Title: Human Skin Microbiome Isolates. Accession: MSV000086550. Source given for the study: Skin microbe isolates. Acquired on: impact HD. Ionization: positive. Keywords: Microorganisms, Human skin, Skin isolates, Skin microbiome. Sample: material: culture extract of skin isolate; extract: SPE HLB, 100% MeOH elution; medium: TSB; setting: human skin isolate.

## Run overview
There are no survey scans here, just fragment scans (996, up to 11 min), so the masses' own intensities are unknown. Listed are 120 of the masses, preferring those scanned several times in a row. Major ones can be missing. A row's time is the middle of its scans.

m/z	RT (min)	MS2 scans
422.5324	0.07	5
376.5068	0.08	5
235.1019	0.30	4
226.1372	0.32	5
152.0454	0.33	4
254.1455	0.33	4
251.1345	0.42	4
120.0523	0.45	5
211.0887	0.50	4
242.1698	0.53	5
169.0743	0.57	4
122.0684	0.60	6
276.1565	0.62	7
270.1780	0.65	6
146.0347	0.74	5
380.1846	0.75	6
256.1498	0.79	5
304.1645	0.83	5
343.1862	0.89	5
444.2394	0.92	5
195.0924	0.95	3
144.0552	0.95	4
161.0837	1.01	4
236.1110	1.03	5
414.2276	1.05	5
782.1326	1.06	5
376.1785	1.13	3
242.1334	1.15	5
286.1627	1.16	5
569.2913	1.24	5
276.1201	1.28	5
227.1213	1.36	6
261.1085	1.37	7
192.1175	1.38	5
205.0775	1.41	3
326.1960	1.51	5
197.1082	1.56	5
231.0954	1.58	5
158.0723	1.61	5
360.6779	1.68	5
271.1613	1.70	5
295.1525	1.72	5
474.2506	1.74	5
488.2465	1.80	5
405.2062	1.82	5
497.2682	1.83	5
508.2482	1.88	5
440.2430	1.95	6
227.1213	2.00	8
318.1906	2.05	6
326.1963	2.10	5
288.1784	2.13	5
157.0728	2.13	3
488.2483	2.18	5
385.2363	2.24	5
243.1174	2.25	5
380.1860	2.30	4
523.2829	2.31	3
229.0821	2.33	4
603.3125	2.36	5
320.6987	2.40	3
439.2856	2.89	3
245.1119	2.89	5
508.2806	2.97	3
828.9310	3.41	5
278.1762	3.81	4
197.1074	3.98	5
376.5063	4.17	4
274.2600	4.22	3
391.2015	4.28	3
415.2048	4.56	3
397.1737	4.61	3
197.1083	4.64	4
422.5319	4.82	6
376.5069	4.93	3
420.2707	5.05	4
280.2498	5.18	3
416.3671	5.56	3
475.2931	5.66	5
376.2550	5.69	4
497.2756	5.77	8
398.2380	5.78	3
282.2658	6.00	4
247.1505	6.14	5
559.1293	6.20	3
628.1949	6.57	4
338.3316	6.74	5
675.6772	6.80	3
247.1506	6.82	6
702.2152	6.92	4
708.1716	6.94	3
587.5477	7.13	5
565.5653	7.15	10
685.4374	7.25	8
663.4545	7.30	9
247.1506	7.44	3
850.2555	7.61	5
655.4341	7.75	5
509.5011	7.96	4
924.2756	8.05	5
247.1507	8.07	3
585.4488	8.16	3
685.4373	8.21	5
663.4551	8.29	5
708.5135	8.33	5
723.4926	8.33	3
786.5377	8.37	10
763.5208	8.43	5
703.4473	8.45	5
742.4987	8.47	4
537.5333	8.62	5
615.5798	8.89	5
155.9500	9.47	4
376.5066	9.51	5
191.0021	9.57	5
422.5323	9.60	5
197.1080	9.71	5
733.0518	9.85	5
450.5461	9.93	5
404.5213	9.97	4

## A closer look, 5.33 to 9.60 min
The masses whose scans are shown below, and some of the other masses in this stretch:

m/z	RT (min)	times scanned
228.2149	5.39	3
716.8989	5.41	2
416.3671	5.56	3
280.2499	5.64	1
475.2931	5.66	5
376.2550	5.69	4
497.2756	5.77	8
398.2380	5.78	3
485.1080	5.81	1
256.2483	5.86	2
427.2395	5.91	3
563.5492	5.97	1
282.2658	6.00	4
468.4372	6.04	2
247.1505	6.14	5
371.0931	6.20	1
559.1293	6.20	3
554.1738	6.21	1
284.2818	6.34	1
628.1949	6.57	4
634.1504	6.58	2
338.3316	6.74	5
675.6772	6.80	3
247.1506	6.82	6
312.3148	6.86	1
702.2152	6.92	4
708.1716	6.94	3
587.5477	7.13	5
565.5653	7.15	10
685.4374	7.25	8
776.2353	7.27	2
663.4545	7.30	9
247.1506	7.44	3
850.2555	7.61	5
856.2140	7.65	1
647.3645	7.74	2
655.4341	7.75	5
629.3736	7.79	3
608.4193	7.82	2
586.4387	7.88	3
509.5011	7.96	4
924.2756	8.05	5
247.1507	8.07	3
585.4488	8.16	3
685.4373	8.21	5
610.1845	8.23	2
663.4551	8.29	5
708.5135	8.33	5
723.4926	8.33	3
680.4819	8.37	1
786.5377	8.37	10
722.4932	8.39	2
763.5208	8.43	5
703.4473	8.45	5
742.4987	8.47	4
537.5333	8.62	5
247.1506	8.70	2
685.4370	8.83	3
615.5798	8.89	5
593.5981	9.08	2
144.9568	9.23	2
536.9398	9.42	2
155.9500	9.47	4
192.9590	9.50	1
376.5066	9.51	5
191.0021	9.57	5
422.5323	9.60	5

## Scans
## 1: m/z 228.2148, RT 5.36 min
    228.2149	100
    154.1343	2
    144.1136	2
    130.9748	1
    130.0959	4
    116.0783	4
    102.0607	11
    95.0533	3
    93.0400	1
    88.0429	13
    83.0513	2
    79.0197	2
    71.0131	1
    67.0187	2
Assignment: No confident formula. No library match.

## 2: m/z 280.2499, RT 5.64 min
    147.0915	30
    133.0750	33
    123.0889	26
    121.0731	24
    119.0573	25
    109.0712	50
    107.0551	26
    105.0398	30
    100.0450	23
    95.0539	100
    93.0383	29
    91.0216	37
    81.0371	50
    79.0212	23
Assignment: No confident formula. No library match.

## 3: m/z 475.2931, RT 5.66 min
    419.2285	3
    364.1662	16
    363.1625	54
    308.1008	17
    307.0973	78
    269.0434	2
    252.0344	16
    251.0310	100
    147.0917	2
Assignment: Best ion formula, uncertain: C26H35N8O+. This ion alone may not settle the call. Much of the strong signal is not assigned to this ion.

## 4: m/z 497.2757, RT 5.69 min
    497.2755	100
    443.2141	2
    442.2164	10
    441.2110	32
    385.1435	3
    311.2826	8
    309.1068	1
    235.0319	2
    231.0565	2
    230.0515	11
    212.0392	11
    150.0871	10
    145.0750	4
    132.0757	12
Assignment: Best ion formula, uncertain: C26H34N8NaO+. This scan alone may not settle the call. (p = 0.78).
Peaks: 441.2110 C22H26N8NaO+ (loss of C4H8) | 497.2755 precursor

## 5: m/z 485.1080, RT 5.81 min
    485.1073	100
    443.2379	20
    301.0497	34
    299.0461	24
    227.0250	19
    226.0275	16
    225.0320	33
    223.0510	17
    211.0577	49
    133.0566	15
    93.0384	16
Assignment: Likely siloxane background ion. This scan alone may not settle the call. (p = 0.93)

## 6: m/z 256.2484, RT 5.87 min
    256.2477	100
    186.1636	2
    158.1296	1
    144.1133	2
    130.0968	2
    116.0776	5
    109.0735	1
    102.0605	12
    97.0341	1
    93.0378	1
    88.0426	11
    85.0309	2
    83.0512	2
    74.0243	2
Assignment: No confident formula. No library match.

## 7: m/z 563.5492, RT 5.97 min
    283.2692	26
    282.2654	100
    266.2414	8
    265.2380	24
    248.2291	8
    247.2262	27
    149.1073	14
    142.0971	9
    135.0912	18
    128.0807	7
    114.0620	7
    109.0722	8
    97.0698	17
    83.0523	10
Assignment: Low-mass fragments fit 149.1073 C9H13N2+, 142.0971 C6H12N3O+, 135.0912 C8H11N2+. No confident formula. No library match.

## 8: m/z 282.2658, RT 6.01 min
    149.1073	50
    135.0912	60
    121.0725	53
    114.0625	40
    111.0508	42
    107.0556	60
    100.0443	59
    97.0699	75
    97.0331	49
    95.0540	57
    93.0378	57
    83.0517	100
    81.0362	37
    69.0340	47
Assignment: Low-mass fragments fit 69.0340 C4H5O+. No confident formula. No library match.

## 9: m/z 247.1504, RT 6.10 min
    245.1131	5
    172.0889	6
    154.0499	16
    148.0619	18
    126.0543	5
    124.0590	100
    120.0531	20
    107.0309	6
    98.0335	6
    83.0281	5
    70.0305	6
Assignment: No confident formula. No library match.

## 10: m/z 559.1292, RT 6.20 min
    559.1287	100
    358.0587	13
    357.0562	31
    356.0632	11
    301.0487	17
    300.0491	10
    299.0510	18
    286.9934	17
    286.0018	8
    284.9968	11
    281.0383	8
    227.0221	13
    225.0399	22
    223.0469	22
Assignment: Best ion formula, uncertain: C26H25ClN6NaO3S+. This scan alone may not settle the call. (p = 0.69).
Possible structures for C26H25ClN6O3S [M+Na]+ (probability): N#CCCN(C1CCCC1)S(=O)(=O)c1ccc(Nc2ncc3c(n2)-c2ccc(Cl)cc2NC(=O)C3)cc1 8% | [C-]#[N+]CCN(C1CCCC1)S(=O)(=O)c1ccc(Nc2ncc3c(n2)-c2ccc(Cl)cc2NC(=O)C3)cc1 3% | none of these 89%

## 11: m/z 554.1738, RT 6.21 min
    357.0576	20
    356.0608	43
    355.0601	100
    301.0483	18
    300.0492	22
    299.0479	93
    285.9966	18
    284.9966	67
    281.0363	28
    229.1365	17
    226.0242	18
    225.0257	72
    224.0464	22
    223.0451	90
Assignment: Best ion formula, uncertain: C26H29ClN7O3S+. This ion alone may not settle the call. (p = 0.67).
Peaks: 225.0257 C10H10ClN2S+ | 229.1365 C11H21N2OS+ | 301.0483 C14H10ClN4O2+

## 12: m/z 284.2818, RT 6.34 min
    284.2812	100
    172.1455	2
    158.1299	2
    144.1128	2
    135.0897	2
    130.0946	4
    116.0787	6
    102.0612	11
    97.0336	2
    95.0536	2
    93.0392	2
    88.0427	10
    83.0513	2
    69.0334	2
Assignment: Low-mass fragments fit 69.0334 C4H5O+. No confident formula. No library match.

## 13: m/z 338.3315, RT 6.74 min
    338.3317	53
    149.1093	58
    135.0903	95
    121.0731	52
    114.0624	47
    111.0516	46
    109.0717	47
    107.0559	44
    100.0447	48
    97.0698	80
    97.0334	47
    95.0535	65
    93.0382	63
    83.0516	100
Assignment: No confident formula. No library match.

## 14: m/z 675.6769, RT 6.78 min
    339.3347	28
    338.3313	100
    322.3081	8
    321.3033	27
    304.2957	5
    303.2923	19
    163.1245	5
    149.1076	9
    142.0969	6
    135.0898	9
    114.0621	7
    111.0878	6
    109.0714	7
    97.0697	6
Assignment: Low-mass fragments fit 149.1076 C9H13N2+, 142.0969 C6H12N3O+. No confident formula. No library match.

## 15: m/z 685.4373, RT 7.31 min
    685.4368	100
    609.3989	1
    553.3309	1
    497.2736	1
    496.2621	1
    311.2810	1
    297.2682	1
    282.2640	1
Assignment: Best ion formula, uncertain: C42H63NaO4P+. This ion alone may not settle the call.

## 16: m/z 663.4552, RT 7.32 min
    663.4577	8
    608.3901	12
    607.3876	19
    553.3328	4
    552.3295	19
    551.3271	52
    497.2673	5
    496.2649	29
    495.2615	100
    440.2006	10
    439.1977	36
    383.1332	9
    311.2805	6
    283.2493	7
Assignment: Composition C42H64O4P+; not identified further. This scan alone may not settle the call.

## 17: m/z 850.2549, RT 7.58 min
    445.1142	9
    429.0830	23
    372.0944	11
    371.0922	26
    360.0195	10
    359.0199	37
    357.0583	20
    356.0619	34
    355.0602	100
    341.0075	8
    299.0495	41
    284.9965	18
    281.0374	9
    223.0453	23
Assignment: Best ion formula, uncertain: C42H44NO18+. This ion alone may not settle the call. (p = 0.80).
Peaks: 223.0453 C7H11O8+ | 284.9965 C6H7NO12+• | 360.0195 C12H10NO12+ | 371.0922 C23H15O5+ | 429.0830 C21H17O10+ | 445.1142 C22H21O10+

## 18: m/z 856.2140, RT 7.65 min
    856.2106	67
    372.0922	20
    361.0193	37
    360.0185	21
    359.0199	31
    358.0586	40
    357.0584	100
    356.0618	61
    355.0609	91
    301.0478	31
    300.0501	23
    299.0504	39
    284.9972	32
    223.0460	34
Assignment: Best ion formula, uncertain: C42H40NaO18+. What was isolated is the M+1 isotope of that ion. (p = 0.78)

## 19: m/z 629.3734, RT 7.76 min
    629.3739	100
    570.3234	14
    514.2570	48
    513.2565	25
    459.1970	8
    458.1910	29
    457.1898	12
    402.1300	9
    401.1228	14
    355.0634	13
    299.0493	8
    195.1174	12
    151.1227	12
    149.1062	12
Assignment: Low-mass fragments fit 151.1227 C9H15N2+. No confident formula. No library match.

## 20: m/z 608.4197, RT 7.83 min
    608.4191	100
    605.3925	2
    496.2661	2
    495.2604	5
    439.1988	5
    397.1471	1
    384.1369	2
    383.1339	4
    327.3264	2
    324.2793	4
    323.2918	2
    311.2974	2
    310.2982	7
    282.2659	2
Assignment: Best ion formula, uncertain: C31H64NO6P2+. This scan alone may not settle the call.

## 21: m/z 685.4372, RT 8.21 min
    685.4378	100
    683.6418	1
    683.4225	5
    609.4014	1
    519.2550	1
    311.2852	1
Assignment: Composition C42H63NaO4P+; not identified further. This ion alone may not settle the call.

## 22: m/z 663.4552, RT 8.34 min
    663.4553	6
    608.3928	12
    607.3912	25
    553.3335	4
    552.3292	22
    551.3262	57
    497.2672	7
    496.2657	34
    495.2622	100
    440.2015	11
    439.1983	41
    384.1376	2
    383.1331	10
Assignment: Composition C42H64O4P+; not identified further. This scan alone may not settle the call.

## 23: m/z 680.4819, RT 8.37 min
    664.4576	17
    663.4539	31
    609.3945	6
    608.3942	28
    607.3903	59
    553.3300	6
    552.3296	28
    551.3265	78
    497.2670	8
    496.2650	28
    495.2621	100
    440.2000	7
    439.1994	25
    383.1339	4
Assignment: Best ion formula, uncertain: C42H67NO4P+.

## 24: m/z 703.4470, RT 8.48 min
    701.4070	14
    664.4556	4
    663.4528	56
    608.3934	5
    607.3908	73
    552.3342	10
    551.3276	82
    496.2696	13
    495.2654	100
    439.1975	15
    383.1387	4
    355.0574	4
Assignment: Best ion formula, uncertain: C42H65NaO5P+. (p = 0.87).
Peaks: 495.2654 C30H40O4P+ | 552.3342 C32H50NaO4P+•

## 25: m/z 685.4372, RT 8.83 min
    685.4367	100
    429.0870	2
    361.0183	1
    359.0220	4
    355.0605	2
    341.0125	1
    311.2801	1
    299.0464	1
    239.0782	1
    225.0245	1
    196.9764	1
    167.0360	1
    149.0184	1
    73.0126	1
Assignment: Best ion formula, uncertain: C42H63NaO4P+. This ion alone may not settle the call.

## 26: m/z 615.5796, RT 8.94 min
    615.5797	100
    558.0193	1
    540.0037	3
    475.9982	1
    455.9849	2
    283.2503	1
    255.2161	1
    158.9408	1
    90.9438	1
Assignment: Best ion formula, uncertain: C38H76N2NaO2+. This scan alone may not settle the call.

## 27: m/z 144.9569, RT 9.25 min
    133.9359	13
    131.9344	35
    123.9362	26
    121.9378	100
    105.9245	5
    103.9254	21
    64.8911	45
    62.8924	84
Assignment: Likely inorganic or metal-containing ion. (p = 0.80)

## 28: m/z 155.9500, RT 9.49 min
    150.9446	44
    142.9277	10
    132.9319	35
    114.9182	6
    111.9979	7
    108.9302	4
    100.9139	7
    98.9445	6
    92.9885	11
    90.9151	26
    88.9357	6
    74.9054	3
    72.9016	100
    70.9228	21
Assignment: Likely inorganic or metal-containing ion. (p = 0.80)

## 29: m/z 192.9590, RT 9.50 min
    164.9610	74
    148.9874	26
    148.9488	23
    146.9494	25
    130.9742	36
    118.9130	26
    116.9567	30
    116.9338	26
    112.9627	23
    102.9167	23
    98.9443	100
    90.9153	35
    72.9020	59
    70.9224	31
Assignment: Likely inorganic or metal-containing ion. (p = 0.80)

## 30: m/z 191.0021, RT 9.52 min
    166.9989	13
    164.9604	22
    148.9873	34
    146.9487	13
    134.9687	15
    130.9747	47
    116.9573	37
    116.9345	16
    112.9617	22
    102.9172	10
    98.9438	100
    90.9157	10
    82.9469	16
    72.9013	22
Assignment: Likely inorganic or metal-containing ion. (p = 0.80)

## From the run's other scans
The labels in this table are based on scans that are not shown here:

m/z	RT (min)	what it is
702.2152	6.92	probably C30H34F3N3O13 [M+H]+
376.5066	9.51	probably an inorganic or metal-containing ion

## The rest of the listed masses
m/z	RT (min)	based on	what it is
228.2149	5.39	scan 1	unknown
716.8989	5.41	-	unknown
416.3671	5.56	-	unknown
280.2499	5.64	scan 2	unknown
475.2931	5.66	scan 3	tentatively C26H35N8O+ (the spectrum may be mixed)
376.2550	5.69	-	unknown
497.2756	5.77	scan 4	tentatively C26H34N8NaO+
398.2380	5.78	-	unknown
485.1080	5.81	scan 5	probably a siloxane background ion
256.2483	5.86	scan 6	unknown
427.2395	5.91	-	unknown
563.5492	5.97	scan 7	unknown
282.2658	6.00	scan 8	unknown
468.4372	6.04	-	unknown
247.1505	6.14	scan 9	unknown
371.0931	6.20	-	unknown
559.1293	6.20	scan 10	tentatively C26H25ClN6NaO3S+
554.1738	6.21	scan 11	tentatively C26H29ClN7O3S+
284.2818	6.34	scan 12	unknown
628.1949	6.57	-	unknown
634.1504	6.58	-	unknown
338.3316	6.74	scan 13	unknown
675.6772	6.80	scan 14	unknown
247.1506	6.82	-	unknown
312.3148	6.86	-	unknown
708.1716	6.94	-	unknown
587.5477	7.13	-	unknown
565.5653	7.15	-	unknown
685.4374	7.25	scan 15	tentatively C42H63NaO4P+
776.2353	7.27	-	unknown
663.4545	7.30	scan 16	probably C42H64O4P+
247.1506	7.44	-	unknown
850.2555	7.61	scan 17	tentatively C42H44NO18+
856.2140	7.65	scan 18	perhaps an isotope peak of C42H40NaO18+
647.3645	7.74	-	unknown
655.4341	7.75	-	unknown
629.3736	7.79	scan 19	unknown
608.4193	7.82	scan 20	tentatively C31H64NO6P2+
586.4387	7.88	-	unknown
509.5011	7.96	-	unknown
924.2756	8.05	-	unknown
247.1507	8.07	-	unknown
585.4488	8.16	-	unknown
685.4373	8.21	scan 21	probably C42H63NaO4P+
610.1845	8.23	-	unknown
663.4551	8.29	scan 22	probably C42H64O4P+
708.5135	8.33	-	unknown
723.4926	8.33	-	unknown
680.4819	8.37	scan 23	tentatively C42H67NO4P+
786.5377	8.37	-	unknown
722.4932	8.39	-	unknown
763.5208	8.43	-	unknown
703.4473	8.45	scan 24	tentatively C42H65NaO5P+
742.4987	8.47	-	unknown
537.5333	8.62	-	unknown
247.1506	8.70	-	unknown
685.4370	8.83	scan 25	tentatively C42H63NaO4P+
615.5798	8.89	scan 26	tentatively C38H76N2NaO2+
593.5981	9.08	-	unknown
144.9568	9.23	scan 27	probably an inorganic or metal-containing ion
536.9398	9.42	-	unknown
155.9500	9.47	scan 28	probably an inorganic or metal-containing ion
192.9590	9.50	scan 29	probably an inorganic or metal-containing ion
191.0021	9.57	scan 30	probably an inorganic or metal-containing ion
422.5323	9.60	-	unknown